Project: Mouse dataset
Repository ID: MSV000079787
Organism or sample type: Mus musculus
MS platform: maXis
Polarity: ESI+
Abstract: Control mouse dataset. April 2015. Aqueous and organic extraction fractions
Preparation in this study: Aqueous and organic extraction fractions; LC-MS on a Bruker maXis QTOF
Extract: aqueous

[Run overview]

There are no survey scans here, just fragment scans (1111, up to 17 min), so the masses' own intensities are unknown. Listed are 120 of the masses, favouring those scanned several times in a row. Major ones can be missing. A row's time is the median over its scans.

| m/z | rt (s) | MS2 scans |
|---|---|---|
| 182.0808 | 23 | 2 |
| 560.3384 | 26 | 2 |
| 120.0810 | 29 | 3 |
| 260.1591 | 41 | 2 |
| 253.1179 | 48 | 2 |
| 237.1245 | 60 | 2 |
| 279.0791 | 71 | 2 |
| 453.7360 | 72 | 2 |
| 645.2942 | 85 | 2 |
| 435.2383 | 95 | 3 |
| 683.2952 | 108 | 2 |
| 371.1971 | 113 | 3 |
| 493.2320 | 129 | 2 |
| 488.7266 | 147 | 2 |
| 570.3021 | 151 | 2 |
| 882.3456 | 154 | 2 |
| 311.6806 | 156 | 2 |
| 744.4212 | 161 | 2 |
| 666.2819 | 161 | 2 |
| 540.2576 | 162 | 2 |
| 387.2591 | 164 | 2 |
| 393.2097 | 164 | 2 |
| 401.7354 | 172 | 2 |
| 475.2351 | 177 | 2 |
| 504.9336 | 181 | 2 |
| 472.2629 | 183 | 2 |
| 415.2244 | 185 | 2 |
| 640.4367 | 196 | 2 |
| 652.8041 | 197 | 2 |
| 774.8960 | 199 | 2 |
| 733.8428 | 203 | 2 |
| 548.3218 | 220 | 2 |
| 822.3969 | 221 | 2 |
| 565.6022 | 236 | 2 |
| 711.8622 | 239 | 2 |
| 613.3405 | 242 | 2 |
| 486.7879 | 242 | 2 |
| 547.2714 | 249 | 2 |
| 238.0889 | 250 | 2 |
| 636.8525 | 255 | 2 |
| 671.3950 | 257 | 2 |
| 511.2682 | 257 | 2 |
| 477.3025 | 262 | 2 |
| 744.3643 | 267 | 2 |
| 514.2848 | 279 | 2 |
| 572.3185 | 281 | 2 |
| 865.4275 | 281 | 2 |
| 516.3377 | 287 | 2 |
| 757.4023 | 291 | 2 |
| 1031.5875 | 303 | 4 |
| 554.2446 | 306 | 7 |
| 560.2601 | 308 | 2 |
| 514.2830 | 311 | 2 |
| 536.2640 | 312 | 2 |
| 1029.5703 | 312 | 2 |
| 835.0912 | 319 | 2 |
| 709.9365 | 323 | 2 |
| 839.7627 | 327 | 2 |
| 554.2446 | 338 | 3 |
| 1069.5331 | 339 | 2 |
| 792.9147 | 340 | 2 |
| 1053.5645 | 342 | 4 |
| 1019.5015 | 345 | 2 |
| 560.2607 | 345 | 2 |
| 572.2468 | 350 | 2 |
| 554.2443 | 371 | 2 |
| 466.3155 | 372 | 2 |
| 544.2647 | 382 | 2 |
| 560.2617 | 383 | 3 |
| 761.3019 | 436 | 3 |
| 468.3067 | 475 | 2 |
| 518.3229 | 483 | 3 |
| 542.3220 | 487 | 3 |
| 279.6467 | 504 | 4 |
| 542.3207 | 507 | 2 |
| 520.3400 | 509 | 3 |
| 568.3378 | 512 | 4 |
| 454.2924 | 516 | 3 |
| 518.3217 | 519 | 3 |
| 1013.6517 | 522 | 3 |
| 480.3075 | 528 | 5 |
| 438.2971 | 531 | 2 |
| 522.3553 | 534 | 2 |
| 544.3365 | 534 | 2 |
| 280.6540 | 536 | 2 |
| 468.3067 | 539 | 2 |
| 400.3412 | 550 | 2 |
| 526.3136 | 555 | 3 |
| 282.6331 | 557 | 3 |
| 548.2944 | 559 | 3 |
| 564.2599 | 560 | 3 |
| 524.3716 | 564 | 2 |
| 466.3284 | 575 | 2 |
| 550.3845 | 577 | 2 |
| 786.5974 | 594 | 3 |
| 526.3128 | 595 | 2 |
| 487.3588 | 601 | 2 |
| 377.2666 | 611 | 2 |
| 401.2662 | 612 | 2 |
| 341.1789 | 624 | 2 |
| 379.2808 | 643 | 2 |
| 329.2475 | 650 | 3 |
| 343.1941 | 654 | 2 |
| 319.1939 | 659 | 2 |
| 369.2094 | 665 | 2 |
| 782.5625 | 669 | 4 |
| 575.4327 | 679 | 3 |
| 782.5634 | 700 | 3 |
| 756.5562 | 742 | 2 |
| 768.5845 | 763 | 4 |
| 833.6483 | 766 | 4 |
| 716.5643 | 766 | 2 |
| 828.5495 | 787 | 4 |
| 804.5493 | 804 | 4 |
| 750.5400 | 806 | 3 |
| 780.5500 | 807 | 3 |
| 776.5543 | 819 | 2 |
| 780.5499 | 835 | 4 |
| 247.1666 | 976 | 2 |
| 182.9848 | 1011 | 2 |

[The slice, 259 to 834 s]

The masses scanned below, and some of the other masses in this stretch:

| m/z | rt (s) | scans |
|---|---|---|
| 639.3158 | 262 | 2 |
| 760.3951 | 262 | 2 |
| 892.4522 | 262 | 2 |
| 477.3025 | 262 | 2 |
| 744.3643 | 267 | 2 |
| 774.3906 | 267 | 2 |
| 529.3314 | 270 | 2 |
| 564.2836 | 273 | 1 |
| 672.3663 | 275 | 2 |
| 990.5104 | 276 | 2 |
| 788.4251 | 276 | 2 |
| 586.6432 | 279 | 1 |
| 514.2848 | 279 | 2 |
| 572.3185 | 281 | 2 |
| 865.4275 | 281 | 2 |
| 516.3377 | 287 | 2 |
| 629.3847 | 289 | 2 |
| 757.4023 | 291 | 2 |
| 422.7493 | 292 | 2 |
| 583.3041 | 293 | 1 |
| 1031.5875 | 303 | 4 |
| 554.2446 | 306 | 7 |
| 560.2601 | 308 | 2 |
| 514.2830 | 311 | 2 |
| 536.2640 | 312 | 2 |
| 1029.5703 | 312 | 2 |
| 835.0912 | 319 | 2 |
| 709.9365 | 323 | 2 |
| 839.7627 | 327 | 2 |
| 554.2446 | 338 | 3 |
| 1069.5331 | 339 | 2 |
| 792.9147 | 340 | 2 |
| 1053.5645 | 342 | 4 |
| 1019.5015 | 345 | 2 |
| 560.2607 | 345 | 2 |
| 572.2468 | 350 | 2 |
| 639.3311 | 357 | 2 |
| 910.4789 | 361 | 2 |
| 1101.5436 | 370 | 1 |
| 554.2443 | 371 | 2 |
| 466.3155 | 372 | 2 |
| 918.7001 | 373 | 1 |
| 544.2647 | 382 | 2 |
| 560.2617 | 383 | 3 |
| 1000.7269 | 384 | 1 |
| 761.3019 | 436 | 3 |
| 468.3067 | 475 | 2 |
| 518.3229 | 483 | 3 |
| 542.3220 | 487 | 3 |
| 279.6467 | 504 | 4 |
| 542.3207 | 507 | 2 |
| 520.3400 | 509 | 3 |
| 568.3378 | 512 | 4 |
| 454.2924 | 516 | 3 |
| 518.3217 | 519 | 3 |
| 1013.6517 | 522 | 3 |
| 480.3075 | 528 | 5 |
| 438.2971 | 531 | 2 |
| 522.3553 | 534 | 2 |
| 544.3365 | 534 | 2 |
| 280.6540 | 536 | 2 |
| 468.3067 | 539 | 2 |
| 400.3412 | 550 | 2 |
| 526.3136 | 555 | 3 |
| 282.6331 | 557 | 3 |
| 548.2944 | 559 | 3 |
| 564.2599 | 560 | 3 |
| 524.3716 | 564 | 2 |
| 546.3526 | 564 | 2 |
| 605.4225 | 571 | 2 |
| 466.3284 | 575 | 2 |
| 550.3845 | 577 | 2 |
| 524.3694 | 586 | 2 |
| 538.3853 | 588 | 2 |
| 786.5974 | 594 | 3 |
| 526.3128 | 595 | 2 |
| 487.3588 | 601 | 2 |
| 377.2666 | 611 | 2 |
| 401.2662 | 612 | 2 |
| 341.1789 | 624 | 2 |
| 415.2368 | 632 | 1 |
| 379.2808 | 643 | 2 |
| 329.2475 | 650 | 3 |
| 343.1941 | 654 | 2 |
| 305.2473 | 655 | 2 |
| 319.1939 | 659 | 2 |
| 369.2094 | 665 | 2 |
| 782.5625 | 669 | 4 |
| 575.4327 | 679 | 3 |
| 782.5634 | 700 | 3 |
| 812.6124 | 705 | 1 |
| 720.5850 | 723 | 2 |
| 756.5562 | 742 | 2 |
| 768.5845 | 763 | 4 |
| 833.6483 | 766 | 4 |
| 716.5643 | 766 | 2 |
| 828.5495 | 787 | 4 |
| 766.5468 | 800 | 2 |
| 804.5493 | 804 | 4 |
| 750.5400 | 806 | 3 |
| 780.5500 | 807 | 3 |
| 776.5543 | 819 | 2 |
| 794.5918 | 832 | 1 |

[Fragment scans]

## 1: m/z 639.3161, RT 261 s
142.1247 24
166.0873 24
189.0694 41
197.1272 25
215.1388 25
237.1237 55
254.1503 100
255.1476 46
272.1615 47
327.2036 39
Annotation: C29H47N6O8S+; most likely C29H46N6O8S as [M+H]+. No structure assigned. (p = 0.81).
Annotated peaks:
215.1388 C10H19N2O3+
197.1272 C10H17N2O2+

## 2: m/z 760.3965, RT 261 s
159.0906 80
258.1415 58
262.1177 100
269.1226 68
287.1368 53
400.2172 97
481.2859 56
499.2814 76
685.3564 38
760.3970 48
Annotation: Small ions: 159.0906 C10H11N2+. Possible markers: 159.0906 (tryptophan immonium). No confident formula. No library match.

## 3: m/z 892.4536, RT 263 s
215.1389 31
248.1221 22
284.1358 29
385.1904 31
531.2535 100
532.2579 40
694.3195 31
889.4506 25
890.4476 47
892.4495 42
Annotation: [M+H]+ of C44H61N9O11; a weak lead is CC(C)C(N)C(=O)NC(C(=O)NC(Cc1ccc(O)cc1)C(=O)N1CCCC1C(=O)NC(Cc1c[nH]c2ccccc12)C(=O)NC(C(=O)NC(CCC(N)=O)C(=O)O)C(C)O)C(C)C or something close to it. (p = 0.50).
Chance of each structure for C44H61N9O11 [M+H]+:
40% CC(C)C(N)C(=O)NC(C(=O)NC(Cc1ccc(O)cc1)C(=O)N1CCCC1C(=O)NC(Cc1c[nH]c2ccccc12)C(=O)NC(C(=O)NC(CCC(N)=O)C(=O)O)C(C)O)C(C)C
6% CC(C)C(N)C(=O)NC(C(=O)NC(Cc1ccc(O)cc1)C(=O)N1CCCC1C(=O)NC(Cc1c[nH]c2ccccc12)C(=O)NC(C(=O)NC(CCC(=O)O)C(N)=O)C(C)O)C(C)C (in silico)
54% something else
Annotated peaks:
892.4495 precursor
248.1221 C9H18N3O5+
215.1389 C10H19N2O3+

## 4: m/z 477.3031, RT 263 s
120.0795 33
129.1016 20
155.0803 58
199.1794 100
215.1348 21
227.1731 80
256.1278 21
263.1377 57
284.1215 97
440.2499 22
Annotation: Small ions: 120.0795 C8H10N+. Possible markers: 120.0795 (phenylalanine immonium). No confident formula. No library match.

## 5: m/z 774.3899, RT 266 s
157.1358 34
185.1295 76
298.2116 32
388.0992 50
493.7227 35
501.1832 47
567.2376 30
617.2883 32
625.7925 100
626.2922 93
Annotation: No confident formula. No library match.

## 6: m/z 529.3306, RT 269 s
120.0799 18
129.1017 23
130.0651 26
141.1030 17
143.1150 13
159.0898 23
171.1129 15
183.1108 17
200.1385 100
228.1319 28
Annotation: Small ions: 130.0651 C9H8N+, 120.0799 C8H10N+. Possible markers: 130.0651 (indole methylene), 120.0799 (phenylalanine immonium). No confident formula. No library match.

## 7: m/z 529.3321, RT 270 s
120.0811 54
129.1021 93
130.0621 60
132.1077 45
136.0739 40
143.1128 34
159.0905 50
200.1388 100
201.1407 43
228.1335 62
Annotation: Small ions: 159.0905 C10H11N2+, 120.0811 C8H10N+. Possible markers: 159.0905 (tryptophan immonium), 120.0811 (phenylalanine immonium). No confident formula. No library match.

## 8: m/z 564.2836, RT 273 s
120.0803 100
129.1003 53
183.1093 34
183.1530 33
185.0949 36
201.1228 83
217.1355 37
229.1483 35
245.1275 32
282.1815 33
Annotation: Small ions: 120.0803 C8H10N+. Possible markers: 120.0803 (phenylalanine immonium). No confident formula. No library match.

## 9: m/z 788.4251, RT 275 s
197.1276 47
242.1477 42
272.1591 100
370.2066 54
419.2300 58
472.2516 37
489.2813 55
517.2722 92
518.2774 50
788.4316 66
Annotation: Ion formula probably C37H58N9O10+. (p = 0.53).
Annotated peaks:
788.4316 precursor
242.1477 C11H20N3O3+
197.1276 C10H17N2O2+

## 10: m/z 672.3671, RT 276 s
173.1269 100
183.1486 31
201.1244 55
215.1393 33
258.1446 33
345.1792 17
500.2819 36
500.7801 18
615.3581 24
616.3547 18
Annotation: No confident formula. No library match.

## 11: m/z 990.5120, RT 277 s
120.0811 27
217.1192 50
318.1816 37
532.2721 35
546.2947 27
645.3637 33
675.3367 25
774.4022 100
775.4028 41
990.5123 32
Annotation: Small ions: 120.0811 C8H10N+. Possible markers: 120.0811 (phenylalanine immonium). No confident formula. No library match.

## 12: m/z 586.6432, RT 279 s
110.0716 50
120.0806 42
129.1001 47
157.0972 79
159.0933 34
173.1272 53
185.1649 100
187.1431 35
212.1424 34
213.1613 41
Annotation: Small ions: 120.0806 C8H10N+. Possible markers: 120.0806 (phenylalanine immonium). No confident formula. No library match.

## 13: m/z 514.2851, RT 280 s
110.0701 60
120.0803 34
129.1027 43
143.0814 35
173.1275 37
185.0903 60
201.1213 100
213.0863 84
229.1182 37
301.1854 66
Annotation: Small ions: 120.0803 C8H10N+, 110.0701 C5H8N3+. Possible markers: 120.0803 (phenylalanine immonium), 110.0701 (histidine immonium). No confident formula. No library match.

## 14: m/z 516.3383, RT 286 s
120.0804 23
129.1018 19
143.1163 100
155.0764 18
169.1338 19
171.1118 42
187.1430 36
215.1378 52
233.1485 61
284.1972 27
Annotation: C24H46N5O7+; most likely C24H45N5O7 as [M+H]+. No structure assigned. This scan alone may not settle the call. (p = 0.91).
Annotated peaks:
233.1485 C10H21N2O4+
215.1378 C10H19N2O3+
187.1430 C9H19N2O2+
171.1118 C8H15N2O2+
143.1163 C7H15N2O+
120.0804 C8H10N+

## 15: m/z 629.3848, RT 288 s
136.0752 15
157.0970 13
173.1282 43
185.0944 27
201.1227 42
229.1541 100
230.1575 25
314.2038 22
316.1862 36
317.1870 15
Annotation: Ion formula probably C29H53N6O9+. (p = 0.74).
Annotated peaks:
229.1541 C11H21N2O3+
201.1227 C9H17N2O3+
185.0944 C13H13O+
173.1282 C8H17N2O2+
157.0970 C7H13N2O2+
136.0752 C8H10NO+

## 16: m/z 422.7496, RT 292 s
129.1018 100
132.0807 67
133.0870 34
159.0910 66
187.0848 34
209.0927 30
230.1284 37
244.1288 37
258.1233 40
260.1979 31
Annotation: Small ions: 132.0807 C9H10N+. No confident formula. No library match.

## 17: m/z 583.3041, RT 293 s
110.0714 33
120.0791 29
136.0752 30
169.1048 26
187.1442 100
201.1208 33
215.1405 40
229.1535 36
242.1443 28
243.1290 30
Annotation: No confident formula. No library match.

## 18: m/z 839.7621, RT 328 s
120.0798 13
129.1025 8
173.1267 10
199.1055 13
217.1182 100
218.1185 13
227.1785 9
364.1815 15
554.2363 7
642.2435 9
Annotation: Small ions: 120.0798 C8H10N+. No confident formula. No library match.

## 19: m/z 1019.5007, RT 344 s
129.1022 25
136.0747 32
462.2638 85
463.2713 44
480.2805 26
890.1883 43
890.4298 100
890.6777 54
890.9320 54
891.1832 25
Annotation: No confident formula. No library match.

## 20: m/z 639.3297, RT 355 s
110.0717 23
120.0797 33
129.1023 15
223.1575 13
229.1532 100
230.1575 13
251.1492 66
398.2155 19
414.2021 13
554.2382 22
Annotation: Small ions: 120.0797 C8H10N+. Possible markers: 120.0797 (phenylalanine immonium). No confident formula. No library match.

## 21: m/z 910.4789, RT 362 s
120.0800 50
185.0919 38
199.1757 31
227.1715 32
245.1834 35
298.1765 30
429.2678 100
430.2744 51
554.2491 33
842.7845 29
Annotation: Small ions: 120.0800 C8H10N+. Possible markers: 120.0800 (phenylalanine immonium). No confident formula. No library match.

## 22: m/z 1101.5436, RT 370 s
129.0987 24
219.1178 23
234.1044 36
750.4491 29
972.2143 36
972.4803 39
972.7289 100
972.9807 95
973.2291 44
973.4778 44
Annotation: No confident formula. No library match.

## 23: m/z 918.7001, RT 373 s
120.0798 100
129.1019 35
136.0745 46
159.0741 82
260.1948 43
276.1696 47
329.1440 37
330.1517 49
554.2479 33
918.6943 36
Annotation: Small ions: 120.0798 C8H10N+. Possible markers: 120.0798 (phenylalanine immonium). No confident formula. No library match.

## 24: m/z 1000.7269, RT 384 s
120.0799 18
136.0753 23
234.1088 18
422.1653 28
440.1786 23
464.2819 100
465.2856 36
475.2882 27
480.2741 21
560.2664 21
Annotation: Small ions: 136.0753 C8H10NO+, 120.0799 C8H10N+. Possible markers: 136.0753 (tyrosine immonium), 120.0799 (phenylalanine immonium). No confident formula. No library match.

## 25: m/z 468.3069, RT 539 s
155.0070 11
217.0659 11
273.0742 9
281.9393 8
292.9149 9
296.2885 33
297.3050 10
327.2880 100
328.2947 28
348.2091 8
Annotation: Composition C22H47NO7P+; not identified further. (p = 0.99).
Annotated peaks:
327.2880 C20H39O3+

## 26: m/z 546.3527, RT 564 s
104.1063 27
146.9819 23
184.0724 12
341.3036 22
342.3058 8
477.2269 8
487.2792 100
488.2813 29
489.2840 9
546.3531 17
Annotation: C26H54NO7P, [M+Na]+: LPC 18:0 or an isomer (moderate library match). Branching and the place of the chain on the backbone are not determined.
Annotated peaks:
546.3531 precursor
487.2792 C23H45NaO7P+
341.3036 C21H41O3+
146.9819 C2H5NaO4P+
104.1063 C5H14NO+

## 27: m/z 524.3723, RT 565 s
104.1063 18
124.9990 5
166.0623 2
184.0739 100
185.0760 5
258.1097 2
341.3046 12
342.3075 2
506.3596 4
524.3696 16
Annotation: Comes out with scan 26, and together they fit one molecule, C26H54NO7P, as [M+Na]+ there and [M+H]+ here. Lipid: LPC 18:0 (C26H54NO7P, [M+H]+). Branching and the place of the chain on the backbone are not determined.
Annotated peaks:
524.3696 precursor
341.3046 C21H41O3+
124.9990 C2H6O4P+
104.1063 C5H14NO+

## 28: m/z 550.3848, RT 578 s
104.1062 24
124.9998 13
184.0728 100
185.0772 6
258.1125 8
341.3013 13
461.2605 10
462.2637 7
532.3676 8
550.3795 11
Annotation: Lipid: LPC 20:1 (C28H56NO7P, [M+H]+).
Annotated peaks:
550.3795 precursor
341.3013 C21H41O3+
184.0728 C5H15NO4P+
124.9998 C2H6O4P+
104.1062 C5H14NO+

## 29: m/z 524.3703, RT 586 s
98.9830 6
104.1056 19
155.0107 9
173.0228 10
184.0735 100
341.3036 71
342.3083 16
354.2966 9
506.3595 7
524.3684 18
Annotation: Level 3: LPC 18:0 | C26H54NO7P | [M+H]+.
Annotated peaks:
524.3684 precursor
506.3595 C26H53NO6P+
354.2966 C21H40NO3+
341.3036 C21H41O3+
104.1056 C5H14NO+
98.9830 H4O4P+

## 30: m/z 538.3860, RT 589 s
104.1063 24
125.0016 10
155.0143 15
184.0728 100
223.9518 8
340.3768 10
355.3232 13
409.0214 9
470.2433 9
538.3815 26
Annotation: lysophosphatidylcholine; LPC 19:0; C27H56NO7P; [M+H]+.
Annotated peaks:
538.3815 precursor
355.3232 C25H41N+•
184.0728 C5H15NO4P+
104.1063 C5H14NO+

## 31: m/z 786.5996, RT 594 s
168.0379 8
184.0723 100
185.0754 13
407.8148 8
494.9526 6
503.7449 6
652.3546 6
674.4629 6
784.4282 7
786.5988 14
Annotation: Fragments are those of a phosphatidylcholine. Mass fits PC 36:2, C44H84NO8P, as [M+H]+. Only the total of carbons and double bonds is known.
Annotated peaks:
786.5988 precursor
184.0723 C5H15NO4P+

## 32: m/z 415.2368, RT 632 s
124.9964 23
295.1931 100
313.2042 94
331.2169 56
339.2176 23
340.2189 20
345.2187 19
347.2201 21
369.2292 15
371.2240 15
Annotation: Neutral losses: CH2O2 to 369.2292. Tentative formulas, best first: C19H35N4O4S+ 0.13. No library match.

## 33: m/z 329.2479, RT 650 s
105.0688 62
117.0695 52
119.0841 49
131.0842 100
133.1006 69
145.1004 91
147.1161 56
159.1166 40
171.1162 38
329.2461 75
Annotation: Tentative: FA 22:6 (C22H32O2, [M+H]+). Double-bond position and branching are not determined.
Annotated peaks:
329.2461 precursor
171.1162 C13H15+
159.1166 C12H15+
147.1161 C11H15+
145.1004 C11H13+
133.1006 C10H13+
131.0842 C10H11+
119.0841 C9H11+
117.0695 C9H9+
105.0688 C8H9+

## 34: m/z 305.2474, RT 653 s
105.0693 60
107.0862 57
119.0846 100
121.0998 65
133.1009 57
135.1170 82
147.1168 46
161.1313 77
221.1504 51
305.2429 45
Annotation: Tentative: FA 20:4 (C20H32O2, [M+H]+).
Annotated peaks:
305.2429 precursor
161.1313 C12H17+
147.1168 C11H15+
135.1170 C10H15+
133.1009 C10H13+
121.0998 C9H13+
119.0846 C9H11+
105.0693 C8H9+

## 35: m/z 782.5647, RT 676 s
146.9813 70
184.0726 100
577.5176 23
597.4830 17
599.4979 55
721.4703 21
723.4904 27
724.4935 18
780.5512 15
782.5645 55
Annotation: Composition C42H82NNaO8P+; not identified further. (p = 1.00).
Annotated peaks:
782.5645 precursor
723.4904 C39H73NaO8P+
577.5176 C37H69O4+
146.9813 C2H5NaO4P+

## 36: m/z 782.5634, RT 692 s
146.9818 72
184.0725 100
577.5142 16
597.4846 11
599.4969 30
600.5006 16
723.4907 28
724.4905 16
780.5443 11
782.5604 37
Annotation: Composition C42H82NNaO8P+; not identified further. (p = 1.00). Likely class: Glycerophospholipids.
Annotated peaks:
782.5604 precursor
723.4907 C39H73NaO8P+
146.9818 C2H5NaO4P+

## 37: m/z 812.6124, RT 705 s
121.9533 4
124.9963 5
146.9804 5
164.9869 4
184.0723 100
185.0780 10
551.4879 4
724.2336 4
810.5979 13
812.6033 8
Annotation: Likely the lipid PC 38:3 (C46H86NO8P, [M+H]+). (p = 0.87).
Annotated peaks:
184.0723 C5H15NO4P+

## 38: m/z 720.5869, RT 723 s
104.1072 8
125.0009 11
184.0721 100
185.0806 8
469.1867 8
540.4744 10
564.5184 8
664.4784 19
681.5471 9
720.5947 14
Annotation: ether phosphatidylcholine; PC O-32:0; C40H82NO7P; [M+H]+.
Annotated peaks:
185.0806 C9H13O4+
184.0721 C5H15NO4P+
104.1072 C5H14NO+

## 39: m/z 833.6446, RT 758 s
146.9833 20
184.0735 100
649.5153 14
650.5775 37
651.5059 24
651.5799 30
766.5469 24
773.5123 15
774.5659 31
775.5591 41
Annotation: A weak lead: SM 44:5;O3, C49H91N2O7P, [M+H-H2O]+. This scan alone may not settle the call. (p = 0.69).
Annotated peaks:
651.5059 C39H72O5P+
146.9833 C4H4O4P+

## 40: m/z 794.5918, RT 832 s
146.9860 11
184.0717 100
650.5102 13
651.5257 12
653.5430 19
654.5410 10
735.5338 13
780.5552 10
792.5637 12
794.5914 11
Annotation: A weak lead: PC 34:0;O2, C42H84NO10P, [M+H]+. (p = 0.66).
Annotated peaks:
794.5914 precursor
654.5410 C35H77NO7P+
653.5430 C36H78O7P+
651.5257 C36H76O7P+
650.5102 C35H73NO7P+
184.0717 C5H15NO4P+

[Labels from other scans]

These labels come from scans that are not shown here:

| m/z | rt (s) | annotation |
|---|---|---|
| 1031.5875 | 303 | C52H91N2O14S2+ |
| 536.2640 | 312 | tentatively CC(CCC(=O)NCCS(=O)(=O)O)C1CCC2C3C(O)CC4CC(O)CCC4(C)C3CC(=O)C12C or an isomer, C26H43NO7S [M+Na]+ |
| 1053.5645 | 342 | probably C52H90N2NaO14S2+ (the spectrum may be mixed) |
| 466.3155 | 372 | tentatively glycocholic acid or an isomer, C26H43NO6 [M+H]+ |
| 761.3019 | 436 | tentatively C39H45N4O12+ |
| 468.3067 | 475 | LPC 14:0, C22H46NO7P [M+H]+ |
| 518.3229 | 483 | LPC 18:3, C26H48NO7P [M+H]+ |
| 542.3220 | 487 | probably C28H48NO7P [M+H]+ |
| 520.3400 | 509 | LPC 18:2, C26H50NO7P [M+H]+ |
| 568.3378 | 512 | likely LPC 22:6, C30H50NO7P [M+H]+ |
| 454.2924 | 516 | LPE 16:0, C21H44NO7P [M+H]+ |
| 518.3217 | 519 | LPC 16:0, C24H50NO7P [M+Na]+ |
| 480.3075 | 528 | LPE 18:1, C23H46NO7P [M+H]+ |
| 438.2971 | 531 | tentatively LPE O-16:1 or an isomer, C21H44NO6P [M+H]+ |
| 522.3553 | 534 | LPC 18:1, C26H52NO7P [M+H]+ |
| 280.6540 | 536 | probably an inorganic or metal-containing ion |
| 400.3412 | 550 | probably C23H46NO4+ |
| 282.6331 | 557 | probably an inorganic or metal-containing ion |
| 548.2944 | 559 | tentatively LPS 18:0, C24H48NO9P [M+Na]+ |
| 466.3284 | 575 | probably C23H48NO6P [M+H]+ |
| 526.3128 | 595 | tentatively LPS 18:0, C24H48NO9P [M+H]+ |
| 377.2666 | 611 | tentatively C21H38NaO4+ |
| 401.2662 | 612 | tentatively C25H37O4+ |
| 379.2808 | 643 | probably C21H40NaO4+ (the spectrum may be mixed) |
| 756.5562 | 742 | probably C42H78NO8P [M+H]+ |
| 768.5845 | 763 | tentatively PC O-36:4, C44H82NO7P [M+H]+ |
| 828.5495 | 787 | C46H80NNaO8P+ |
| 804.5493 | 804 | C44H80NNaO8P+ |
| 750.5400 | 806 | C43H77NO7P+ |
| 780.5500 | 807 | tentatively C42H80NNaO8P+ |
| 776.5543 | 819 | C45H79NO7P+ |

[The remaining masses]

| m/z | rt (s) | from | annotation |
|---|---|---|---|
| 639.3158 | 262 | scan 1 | probably C29H46N6O8S [M+H]+ |
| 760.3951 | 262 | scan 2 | no label |
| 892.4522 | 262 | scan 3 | tentatively CC(C)C(N)C(=O)NC(C(=O)NC(Cc1ccc(O)cc1)C(=O)N1CCCC1C(=O)NC(Cc1c[nH]c2ccccc12)C(=O)NC(C(=O)NC(CCC(N)=O)C(=O)O)C(C)O)C(C)C or an isomer, C44H61N9O11 [M+H]+ |
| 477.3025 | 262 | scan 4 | no label |
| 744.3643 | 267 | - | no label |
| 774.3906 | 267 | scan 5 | no label |
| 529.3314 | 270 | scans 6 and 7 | no label |
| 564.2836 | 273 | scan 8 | no label |
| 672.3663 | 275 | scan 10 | no label |
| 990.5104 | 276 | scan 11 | no label |
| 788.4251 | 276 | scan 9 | tentatively C37H58N9O10+ |
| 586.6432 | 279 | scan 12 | no label |
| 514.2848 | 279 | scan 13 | no label |
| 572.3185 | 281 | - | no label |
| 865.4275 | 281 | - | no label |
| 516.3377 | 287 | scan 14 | probably C24H45N5O7 [M+H]+ |
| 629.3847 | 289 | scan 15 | tentatively C29H53N6O9+ |
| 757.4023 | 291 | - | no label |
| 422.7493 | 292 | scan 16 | no label |
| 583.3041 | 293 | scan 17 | no label |
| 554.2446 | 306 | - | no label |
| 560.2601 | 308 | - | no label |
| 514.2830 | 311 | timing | probably [M+H]+ of the molecule that gives 536.2640 (C26H43NO7S) |
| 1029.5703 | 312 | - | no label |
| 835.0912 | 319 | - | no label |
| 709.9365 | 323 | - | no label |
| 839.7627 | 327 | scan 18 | no label |
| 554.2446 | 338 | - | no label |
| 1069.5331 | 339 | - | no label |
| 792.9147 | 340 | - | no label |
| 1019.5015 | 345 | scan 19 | no label |
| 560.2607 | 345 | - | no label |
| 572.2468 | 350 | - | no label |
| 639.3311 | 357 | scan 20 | no label |
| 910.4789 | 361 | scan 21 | no label |
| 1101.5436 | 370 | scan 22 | no label |
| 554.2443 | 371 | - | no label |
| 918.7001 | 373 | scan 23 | no label |
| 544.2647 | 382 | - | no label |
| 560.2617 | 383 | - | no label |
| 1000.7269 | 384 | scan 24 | no label |
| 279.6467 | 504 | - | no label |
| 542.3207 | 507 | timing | probably [M+Na]+ of the molecule that gives 520.3400 (LPC 18:2) |
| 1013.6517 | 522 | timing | probably [2M+Na]+ of the molecule that gives 518.3217 (LPC 16:0) |
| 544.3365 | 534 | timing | probably [M+Na]+ of the molecule that gives 522.3553 (LPC 18:1) |
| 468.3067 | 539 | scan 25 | C22H47NO7P+ |
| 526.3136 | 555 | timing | probably [M+H]+ of the molecule that gives 548.2944 (tentatively LPS 18:0) |
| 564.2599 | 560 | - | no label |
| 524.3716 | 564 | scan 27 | LPC 18:0, C26H54NO7P [M+H]+ |
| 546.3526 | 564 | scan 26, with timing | probably [M+Na]+ of the molecule that gives 524.3716 (LPC 18:0) |
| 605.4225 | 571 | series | probably an ethoxylated polymer, one of a series 44.026 Da apart in neutral mass |
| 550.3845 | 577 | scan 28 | LPC 20:1, C28H56NO7P [M+H]+ |
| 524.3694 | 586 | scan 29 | LPC 18:0, C26H54NO7P [M+H]+ |
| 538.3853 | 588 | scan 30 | LPC 19:0, C27H56NO7P [M+H]+ |
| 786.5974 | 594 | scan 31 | PC 36:2, C44H84NO8P [M+H]+ |
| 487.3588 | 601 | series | probably an ethoxylated polymer, one of a series 44.026 Da apart in neutral mass |
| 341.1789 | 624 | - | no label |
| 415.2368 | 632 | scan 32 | no label |
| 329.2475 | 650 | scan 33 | tentatively FA 22:6 or an isomer, C22H32O2 [M+H]+ |
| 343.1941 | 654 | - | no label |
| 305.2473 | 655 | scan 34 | tentatively FA 20:4 or an isomer, C20H32O2 [M+H]+ |
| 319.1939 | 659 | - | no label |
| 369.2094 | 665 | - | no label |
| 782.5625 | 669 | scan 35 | C42H82NNaO8P+ |
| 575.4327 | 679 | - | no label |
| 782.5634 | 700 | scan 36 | C42H82NNaO8P+ |
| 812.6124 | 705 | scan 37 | likely PC 38:3, C46H86NO8P [M+H]+ |
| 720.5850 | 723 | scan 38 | PC O-32:0, C40H82NO7P [M+H]+ |
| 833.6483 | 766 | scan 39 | tentatively SM 44:5;O3, C49H91N2O7P [M+H-H2O]+ |
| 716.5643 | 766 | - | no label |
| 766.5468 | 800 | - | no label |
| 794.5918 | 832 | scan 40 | tentatively PC 34:0;O2, C42H84NO10P [M+H]+ |

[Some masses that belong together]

- At 312 s, 2 masses probably come from one molecule, tentatively CC(CCC(=O)NCCS(=O)(=O)O)C1CCC2C3C(O)CC4CC(O)CCC4(C)C3CC(=O)C12C or an isomer (C26H43NO7S): 536.2640 [M+Na]+ and 514.2830 [M+H]+.
- At 509 s, 2 masses probably come from one molecule, LPC 18:2 (C26H50NO7P): 520.3400 [M+H]+ and 542.3207 [M+Na]+.
- At 519 s, 2 masses probably come from one molecule, LPC 16:0 (C24H50NO7P): 518.3217 [M+Na]+ and 1013.6517 [2M+Na]+.
- At 534 s, 2 masses probably come from one molecule, LPC 18:1 (C26H52NO7P): 522.3553 [M+H]+ and 544.3365 [M+Na]+.
- At 559 s, 2 masses probably come from one molecule, tentatively LPS 18:0 (C24H48NO9P): 548.2944 [M+Na]+ and 526.3136 [M+H]+.
- At 564 s, 2 masses probably come from one molecule, LPC 18:0 (C26H54NO7P): 524.3716 [M+H]+ and 546.3526 [M+Na]+.